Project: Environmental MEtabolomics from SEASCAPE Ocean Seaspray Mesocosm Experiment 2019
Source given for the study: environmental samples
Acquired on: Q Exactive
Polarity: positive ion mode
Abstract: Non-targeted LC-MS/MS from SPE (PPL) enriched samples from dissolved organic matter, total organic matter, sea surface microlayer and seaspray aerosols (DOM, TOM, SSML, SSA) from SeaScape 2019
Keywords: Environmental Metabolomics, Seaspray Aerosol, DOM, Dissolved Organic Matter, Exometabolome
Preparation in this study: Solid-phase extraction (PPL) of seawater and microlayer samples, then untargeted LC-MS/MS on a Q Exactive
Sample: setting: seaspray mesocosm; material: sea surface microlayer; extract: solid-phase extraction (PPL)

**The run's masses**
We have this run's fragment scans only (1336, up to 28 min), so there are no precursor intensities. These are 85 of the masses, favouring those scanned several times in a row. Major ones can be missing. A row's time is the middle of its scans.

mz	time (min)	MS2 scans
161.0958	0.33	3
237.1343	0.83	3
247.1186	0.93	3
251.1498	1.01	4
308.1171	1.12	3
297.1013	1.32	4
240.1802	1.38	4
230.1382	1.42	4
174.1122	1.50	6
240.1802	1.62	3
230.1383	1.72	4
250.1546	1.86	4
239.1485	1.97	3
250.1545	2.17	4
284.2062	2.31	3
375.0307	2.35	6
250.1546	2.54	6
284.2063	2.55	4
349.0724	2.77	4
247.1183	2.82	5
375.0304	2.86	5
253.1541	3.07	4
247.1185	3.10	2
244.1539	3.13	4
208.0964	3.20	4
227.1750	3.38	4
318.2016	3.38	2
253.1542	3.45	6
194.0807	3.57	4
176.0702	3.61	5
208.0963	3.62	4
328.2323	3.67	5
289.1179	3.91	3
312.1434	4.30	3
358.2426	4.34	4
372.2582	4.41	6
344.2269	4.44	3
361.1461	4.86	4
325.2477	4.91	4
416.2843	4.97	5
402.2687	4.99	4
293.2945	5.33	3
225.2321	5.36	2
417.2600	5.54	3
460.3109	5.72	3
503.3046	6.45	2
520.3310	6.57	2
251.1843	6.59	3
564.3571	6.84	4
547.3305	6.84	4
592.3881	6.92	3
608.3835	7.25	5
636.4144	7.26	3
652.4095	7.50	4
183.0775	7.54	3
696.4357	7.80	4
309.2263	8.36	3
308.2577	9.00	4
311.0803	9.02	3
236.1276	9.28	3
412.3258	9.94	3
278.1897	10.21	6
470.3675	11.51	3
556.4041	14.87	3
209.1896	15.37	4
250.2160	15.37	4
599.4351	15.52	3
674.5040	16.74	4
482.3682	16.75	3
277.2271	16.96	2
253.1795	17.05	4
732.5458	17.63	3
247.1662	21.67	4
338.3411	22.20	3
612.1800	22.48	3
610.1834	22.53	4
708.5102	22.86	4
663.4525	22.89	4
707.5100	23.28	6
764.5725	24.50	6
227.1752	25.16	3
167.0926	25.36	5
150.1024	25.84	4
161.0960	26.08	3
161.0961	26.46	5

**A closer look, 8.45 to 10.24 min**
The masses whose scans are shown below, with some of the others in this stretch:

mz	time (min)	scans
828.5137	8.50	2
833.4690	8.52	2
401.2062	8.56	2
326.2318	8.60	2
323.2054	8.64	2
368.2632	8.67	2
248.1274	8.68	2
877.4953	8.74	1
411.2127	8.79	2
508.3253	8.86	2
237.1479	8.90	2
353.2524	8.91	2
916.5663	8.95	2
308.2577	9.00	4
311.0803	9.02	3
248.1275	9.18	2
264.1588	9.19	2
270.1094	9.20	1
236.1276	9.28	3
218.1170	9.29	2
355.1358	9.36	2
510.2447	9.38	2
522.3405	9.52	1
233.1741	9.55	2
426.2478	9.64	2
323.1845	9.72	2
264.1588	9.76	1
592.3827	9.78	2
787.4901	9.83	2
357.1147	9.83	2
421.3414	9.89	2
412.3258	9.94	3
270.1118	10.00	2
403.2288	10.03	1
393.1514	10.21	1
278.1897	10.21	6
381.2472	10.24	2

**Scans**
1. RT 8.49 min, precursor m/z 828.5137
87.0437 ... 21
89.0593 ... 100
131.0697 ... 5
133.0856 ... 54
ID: [M+NH4]+ of C36H74O19, probably OCCOCCOCCOCCOCCOCCOCCOCCOCCOCCOCCOCCOCCOCCOCCOCCOCCOCCO. Estimated probability 0.70.
Candidates for C36H74O19 [M+NH4]+, with the chance of each: OCCOCCOCCOCCOCCOCCOCCOCCOCCOCCOCCOCCOCCOCCOCCOCCOCCOCCO, p=70% | other, p=30%
Annotated peaks: 87.0437: C4H7O2+ | 89.0593: C4H9O2+ | 131.0697: C6H11O3+ | 133.0856: C6H13O3+

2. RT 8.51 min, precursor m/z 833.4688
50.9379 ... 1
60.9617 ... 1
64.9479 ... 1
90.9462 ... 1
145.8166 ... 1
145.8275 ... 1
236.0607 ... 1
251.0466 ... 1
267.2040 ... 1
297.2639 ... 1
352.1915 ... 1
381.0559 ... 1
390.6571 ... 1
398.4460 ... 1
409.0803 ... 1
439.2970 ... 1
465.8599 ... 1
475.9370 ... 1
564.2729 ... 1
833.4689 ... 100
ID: Comes out with scan 1, and together they fit one molecule, C36H74O19, as [M+NH4]+ there and [M+Na]+ here. So this ion is probably C36H74NaO19+.

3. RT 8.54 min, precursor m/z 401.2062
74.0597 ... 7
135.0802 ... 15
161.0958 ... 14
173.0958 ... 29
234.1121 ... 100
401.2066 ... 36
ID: Likely formula C22H28N2O5 ([M+H]+, ion C22H29N2O5+). Estimated probability 0.88.
Candidates for C22H28N2O5 [M+H]+, with the chance of each: CC(Cc1ccc(OCC2CNC(=O)O2)cc1)NCC(O)COc1ccccc1 (in silico), p=20% | other, p=80%
Annotated peaks: 74.0597: C3H8NO+ | 135.0802: C9H11O+ | 161.0958: C11H13O+ | 173.0958: C12H13O+ | 234.1121: C13H16NO3+ (C9H13NO2 lost) | 401.2066: C22H29N2O5+ precursor

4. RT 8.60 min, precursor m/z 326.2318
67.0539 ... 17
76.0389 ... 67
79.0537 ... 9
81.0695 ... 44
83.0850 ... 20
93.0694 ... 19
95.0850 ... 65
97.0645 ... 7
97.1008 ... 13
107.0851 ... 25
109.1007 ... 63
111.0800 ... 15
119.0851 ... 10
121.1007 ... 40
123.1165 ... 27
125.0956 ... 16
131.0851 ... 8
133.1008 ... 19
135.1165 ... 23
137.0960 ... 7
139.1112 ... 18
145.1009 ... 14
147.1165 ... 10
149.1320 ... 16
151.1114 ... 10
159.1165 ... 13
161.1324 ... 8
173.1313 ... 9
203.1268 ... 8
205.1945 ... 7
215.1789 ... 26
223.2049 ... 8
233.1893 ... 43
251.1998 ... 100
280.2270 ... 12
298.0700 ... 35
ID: A weak lead: FA 16:2;O amide of glycine, C18H31NO4, [M+H]+. Estimated probability 0.70.
Annotated peaks: 67.0539: C5H7+ | 76.0389: C2H6NO2+ | 79.0537: C6H7+ | 81.0695: C6H9+ | 83.0850: C6H11+ | 93.0694: C7H9+ | 95.0850: C7H11+ | 97.0645: C6H9O+ | 97.1008: C7H13+ | 107.0851: C8H11+ | 109.1007: C8H13+ | 111.0800: C7H11O+ | 119.0851: C9H11+ | 121.1007: C9H13+ | 123.1165: C9H15+ | 125.0956: C8H13O+ | 131.0851: C10H11+ | 133.1008: C10H13+ (C8H19NO4 lost) | 135.1165: C10H15+ (C8H17NO4 lost) | 137.0960: C9H13O+ (C9H19NO3 lost) | 139.1112: C9H15O+ (C9H17NO3 lost) | 145.1009: C11H13+ | 147.1165: C11H15+ (C7H17NO4 lost) | 149.1320: C11H17+ (C7H15NO4 lost) | 151.1114: C10H15O+ (C8H17NO3 lost) | 159.1165: C12H15+ | 161.1324: C12H17+ (C6H15NO4 lost) | 173.1313: C13H17+ | 203.1268: C10H19O4+ (C8H13N lost) | 205.1945: C15H25+ (C3H7NO4 lost) | 215.1789: C16H23+ | 223.2049: C15H27O+ (C3H5NO3 lost) | 233.1893: C16H25O+ (C2H7NO3 lost) | 251.1998: C16H27O2+ (C2H5NO2 lost) | 280.2270: C17H30NO2+ (CH2O2 lost)

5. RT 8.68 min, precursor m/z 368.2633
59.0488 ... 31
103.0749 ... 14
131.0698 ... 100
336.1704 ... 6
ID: Likely formula C17H34O7 ([M+NH4]+, ion C17H38NO7+). Estimated probability 0.90.
Annotated peaks: 59.0488: C3H7O+ | 103.0749: C5H11O2+ | 131.0698: C6H11O3+

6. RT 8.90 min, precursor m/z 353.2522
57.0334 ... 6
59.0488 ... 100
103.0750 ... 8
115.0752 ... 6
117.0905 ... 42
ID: Likely formula C17H36O7 ([M+H]+, ion C17H37O7+). Estimated probability 0.72. Likely class: Organooxygen compounds.
Candidates for C17H36O7 [M+H]+, with the chance of each: CC(CO)OCC(C)OCC(C)OCC(C)OCC(C)OCCO (in silico), p=6% | CC(O)COC(C)COC(C)COC(C)COC(C)COCCO (in silico), p=5% | other, p=89%
Annotated peaks: 57.0334: C3H5O+ | 59.0488: C3H7O+ | 103.0750: C5H11O2+ | 115.0752: C6H11O2+ | 117.0905: C6H13O2+

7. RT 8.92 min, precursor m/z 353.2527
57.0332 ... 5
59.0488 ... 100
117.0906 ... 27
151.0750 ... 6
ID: Likely formula C17H36O7 ([M+H]+, ion C17H37O7+). Estimated probability 0.71.
Candidates for C17H36O7 [M+H]+, with the chance of each: CC(CO)OCC(C)OCC(C)OCC(C)OCC(C)OCCO (in silico), p=6% | CC(O)COC(C)COC(C)COC(C)COC(C)COCCO (in silico), p=5% | other, p=89%
Annotated peaks: 57.0332: C3H5O+ | 59.0488: C3H7O+ | 117.0906: C6H13O2+ | 151.0750: C9H11O2+

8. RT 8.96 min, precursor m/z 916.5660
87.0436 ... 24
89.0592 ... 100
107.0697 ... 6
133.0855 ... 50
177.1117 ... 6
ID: [M+NH4]+ of C40H82O21, probably OCCOCCOCCOCCOCCOCCOCCOCCOCCOCCOCCOCCOCCOCCOCCOCCOCCOCCOCCOCCO. Estimated probability 0.77.
Candidates for C40H82O21 [M+NH4]+, with the chance of each: OCCOCCOCCOCCOCCOCCOCCOCCOCCOCCOCCOCCOCCOCCOCCOCCOCCOCCOCCOCCO, p=77% | other, p=23%
Annotated peaks: 87.0436: C4H7O2+ | 89.0592: C4H9O2+ | 107.0697: C4H11O3+ | 133.0855: C6H13O3+ | 177.1117: C8H17O4+

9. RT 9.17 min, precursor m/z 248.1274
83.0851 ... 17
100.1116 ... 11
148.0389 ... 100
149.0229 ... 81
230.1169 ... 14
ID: [M+H]+ of C14H17NO3, probably 2-(cyclohexylcarbamoyl)benzoic acid, O=C(O)c1ccccc1C(=O)NC1CCCCC1. Estimated probability 0.76.
Candidates for C14H17NO3 [M+H]+, with the chance of each: 2-(cyclohexylcarbamoyl)benzoic acid, O=C(O)c1ccccc1C(=O)NC1CCCCC1, p=76% | other, p=24%
Annotated peaks: 83.0851: C6H11+ (C8H7NO3 lost) | 100.1116: C6H14N+ (C8H4O3 lost) | 148.0389: C8H6NO2+ (C6H12O lost) | 149.0229: C8H5O3+ (C6H13N lost) | 230.1169: C14H16NO2+ (H2O lost)

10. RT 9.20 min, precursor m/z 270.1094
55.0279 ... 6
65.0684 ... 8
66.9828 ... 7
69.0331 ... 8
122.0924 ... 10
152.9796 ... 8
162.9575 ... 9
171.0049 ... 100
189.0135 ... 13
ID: Comes out with scan 9, and together they fit one molecule, C14H17NO3, as [M+H]+ there and [M+Na]+ here. The ion is then C14H17NNaO3+.
Candidates for C14H17NO3 [M+Na]+, with the chance of each: 2-(cyclohexylcarbamoyl)benzoic acid, O=C(O)c1ccccc1C(=O)NC1CCCCC1, p=13% | other, p=87%
Annotated peaks: 69.0331: C4H5O+

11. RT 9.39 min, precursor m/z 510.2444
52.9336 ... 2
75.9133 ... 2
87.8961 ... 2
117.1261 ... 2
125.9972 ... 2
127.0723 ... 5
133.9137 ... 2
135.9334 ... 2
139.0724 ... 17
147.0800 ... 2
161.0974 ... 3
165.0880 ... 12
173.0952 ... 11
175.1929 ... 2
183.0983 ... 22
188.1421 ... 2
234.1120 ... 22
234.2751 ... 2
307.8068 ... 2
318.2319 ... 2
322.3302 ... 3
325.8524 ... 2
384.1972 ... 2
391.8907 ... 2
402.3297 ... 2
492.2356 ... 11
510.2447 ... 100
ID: Ion formula probably C25H32N7O5+. Estimated probability 0.58.
Candidates for C25H31N7O5 [M+H]+, with the chance of each: CC(C)(c1ccc(OCC(O)CNc2nc(N)nc(N)n2)cc1)c1ccc(OCC2CNC(=O)O2)cc1 (in silico), p=19% | other, p=81%
Annotated peaks: 117.1261: C7H17O+ | 147.0800: C10H11O+ | 165.0880: C6H9N6+ | 173.0952: C12H13O+ | 183.0983: C6H11N6O+ | 188.1421: C13H18N+ | 234.1120: C13H16NO3+ | 384.1972: C15H26N7O5+ (C10H6 lost) | 492.2356: C25H30N7O4+ (H2O lost) | 510.2447: C25H32N7O5+ precursor

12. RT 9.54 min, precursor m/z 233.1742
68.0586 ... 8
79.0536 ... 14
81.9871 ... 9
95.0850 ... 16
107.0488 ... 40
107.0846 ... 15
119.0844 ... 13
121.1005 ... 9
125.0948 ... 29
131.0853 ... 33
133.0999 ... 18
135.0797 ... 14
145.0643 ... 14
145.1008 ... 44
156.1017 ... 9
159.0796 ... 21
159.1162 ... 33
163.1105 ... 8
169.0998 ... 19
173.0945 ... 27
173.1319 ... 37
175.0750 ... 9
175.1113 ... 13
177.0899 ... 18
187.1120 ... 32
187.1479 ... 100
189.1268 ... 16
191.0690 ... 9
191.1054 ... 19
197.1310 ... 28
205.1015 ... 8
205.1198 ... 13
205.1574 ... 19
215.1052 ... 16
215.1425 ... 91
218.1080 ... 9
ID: No confident formula. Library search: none.

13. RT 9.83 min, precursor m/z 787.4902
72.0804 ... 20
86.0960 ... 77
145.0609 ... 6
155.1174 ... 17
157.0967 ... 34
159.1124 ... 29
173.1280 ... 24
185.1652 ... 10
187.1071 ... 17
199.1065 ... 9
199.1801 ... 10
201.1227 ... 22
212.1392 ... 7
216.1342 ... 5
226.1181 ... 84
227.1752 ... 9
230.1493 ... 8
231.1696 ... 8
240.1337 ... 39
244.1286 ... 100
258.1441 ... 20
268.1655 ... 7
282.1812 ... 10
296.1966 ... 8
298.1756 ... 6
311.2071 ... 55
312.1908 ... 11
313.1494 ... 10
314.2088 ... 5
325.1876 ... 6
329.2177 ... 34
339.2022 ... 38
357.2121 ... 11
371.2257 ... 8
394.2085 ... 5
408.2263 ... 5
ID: Likely formula C36H66N8O11 ([M+H]+, ion C36H67N8O11+). Estimated probability 0.77.
Annotated peaks: 72.0804: C4H10N+ | 86.0960: C5H12N+ | 145.0609: C5H9N2O3+ | 155.1174: C8H15N2O+ | 157.0967: C7H13N2O2+ | 159.1124: C7H15N2O2+ | 173.1280: C8H17N2O2+ | 185.1652: C10H21N2O+ | 187.1071: C8H15N2O3+ | 199.1065: C9H15N2O3+ | 199.1801: C11H23N2O+ | 201.1227: C9H17N2O3+ | 212.1392: C10H18N3O2+ | 216.1342: C9H18N3O3+ | 226.1181: C10H16N3O3+ | 227.1752: C12H23N2O2+ | 230.1493: C10H20N3O3+ | 231.1696: C11H23N2O3+ | 240.1337: C11H18N3O3+ | 268.1655: C13H22N3O3+ | 282.1812: C14H24N3O3+ | 296.1966: C15H26N3O3+ | 311.2071: C15H27N4O3+ | 314.2088: C16H24N7+ | 371.2257: C16H35O9+ | 408.2263: C24H30N3O3+

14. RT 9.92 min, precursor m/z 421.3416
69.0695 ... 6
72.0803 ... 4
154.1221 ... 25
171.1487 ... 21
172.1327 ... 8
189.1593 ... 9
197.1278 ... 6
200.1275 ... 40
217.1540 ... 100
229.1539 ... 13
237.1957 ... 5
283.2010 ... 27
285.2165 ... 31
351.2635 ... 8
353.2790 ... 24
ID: Ion formula probably C25H45N2O3+. Estimated probability 0.81.
Annotated peaks: 69.0695: C5H9+ | 72.0803: C4H10N+ | 154.1221: C9H16NO+ | 171.1487: C9H19N2O+ | 172.1327: C9H18NO2+ | 189.1593: C9H21N2O2+ | 197.1278: C10H17N2O2+ | 200.1275: C10H18NO3+ | 217.1540: C10H21N2O3+ | 229.1539: C11H21N2O3+ (C14H24 lost) | 237.1957: C14H25N2O+ (C11H20O2 lost) | 283.2010: C15H27N2O3+ (C10H18 lost) | 285.2165: C15H29N2O3+ (C10H16 lost) | 351.2635: C20H35N2O3+ (C5H10 lost) | 353.2790: C20H37N2O3+ (C5H8 lost)

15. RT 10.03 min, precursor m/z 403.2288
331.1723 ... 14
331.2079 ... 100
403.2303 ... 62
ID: Ion formula probably C18H36NaO8+. Estimated probability 0.57.
Annotated peaks: 331.1723: C14H28NaO7+ (C4H8O lost) | 331.2079: C15H32NaO6+ (C3H4O2 lost) | 403.2303: C18H36NaO8+ precursor

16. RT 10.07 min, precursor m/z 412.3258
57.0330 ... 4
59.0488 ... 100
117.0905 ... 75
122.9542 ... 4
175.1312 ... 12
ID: Likely formula C20H42O7 ([M+NH4]+, ion C20H46NO7+). This scan alone may not settle the call. Estimated probability 0.78.
Candidates for C20H42O7 [M+NH4]+, with the chance of each: CCOC(C)COC(C)COC(C)COC(C)COC(C)COC(C)CO, p=25% | CCOCC(C)OCC(C)OCC(C)OCC(C)OCC(C)OCC(C)O, p=25% | other, p=50%
Annotated peaks: 57.0330: C3H5O+ | 59.0488: C3H7O+ | 117.0905: C6H13O2+

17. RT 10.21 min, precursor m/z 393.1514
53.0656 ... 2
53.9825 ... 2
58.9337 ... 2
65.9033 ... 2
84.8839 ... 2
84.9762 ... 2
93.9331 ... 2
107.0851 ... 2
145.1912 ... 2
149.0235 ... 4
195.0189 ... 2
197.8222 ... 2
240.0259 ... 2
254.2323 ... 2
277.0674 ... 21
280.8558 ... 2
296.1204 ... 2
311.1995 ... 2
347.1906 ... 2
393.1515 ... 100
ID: Ion formula probably C18H26NaO8+. Estimated probability 0.73.
Annotated peaks: 107.0851: C8H11+ | 149.0235: C8H5O3+ | 240.0259: C10H8O7+• | 277.0674: C12H14NaO6+ (C6H12O2 lost) | 393.1515: C18H26NaO8+ precursor

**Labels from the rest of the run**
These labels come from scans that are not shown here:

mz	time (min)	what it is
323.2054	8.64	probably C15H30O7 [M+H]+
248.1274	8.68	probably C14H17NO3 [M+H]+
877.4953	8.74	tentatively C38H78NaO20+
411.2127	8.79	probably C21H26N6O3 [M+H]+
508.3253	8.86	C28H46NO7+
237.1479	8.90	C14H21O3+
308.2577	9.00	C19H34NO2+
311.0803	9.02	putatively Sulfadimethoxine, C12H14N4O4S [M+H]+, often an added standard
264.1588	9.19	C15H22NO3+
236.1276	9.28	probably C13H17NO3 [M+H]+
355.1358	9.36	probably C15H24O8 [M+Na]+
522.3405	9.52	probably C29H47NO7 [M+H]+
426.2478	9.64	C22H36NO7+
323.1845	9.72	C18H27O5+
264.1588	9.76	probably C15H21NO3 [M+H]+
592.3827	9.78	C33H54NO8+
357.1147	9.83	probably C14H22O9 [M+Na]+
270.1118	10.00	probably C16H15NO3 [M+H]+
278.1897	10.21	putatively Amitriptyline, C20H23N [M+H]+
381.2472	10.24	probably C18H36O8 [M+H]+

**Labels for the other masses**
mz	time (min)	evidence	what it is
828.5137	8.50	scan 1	likely OCCOCCOCCOCCOCCOCCOCCOCCOCCOCCOCCOCCOCCOCCOCCOCCOCCOCCO, C36H74O19 [M+NH4]+, usually a lab contaminant
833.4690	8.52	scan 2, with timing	probably [M+Na]+ of the molecule that gives 828.5137 (C36H74O19), usually a lab contaminant
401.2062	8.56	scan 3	probably C22H28N2O5 [M+H]+
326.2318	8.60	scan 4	tentatively FA 16:2;O amide of glycine, C18H31NO4 [M+H]+
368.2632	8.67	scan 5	probably C17H34O7 [M+NH4]+
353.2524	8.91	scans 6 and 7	probably C17H36O7 [M+H]+
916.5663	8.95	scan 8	likely OCCOCCOCCOCCOCCOCCOCCOCCOCCOCCOCCOCCOCCOCCOCCOCCOCCOCCOCCOCCO, C40H82O21 [M+NH4]+, usually a lab contaminant
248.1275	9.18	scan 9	likely 2-(cyclohexylcarbamoyl)benzoic acid, C14H17NO3 [M+H]+
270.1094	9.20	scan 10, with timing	probably [M+Na]+ of the molecule that gives 248.1275 (likely 2-(cyclohexylcarbamoyl)benzoic acid)
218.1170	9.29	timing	probably [M+H-H2O]+ of the molecule that gives 236.1276 (C13H17NO3)
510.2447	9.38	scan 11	tentatively C25H32N7O5+
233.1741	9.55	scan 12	not assigned
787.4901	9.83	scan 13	probably C36H66N8O11 [M+H]+
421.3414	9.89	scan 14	tentatively C25H45N2O3+
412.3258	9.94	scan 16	probably C20H42O7 [M+NH4]+
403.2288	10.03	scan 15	tentatively C18H36NaO8+
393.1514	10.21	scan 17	tentatively C18H26NaO8+

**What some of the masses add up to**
- At 8.50 min, 2 masses probably come from one molecule, likely OCCOCCOCCOCCOCCOCCOCCOCCOCCOCCOCCOCCOCCOCCOCCOCCOCCOCCO (C36H74O19), usually a lab contaminant: 828.5137 [M+NH4]+ and 833.4690 [M+Na]+.
- At 9.18 min, 2 masses probably come from one molecule, likely 2-(cyclohexylcarbamoyl)benzoic acid (C14H17NO3): 248.1275 [M+H]+ and 270.1094 [M+Na]+.
- At 9.28 min, 2 masses probably come from one molecule, C13H17NO3: 236.1276 [M+H]+ and 218.1170 [M+H-H2O]+.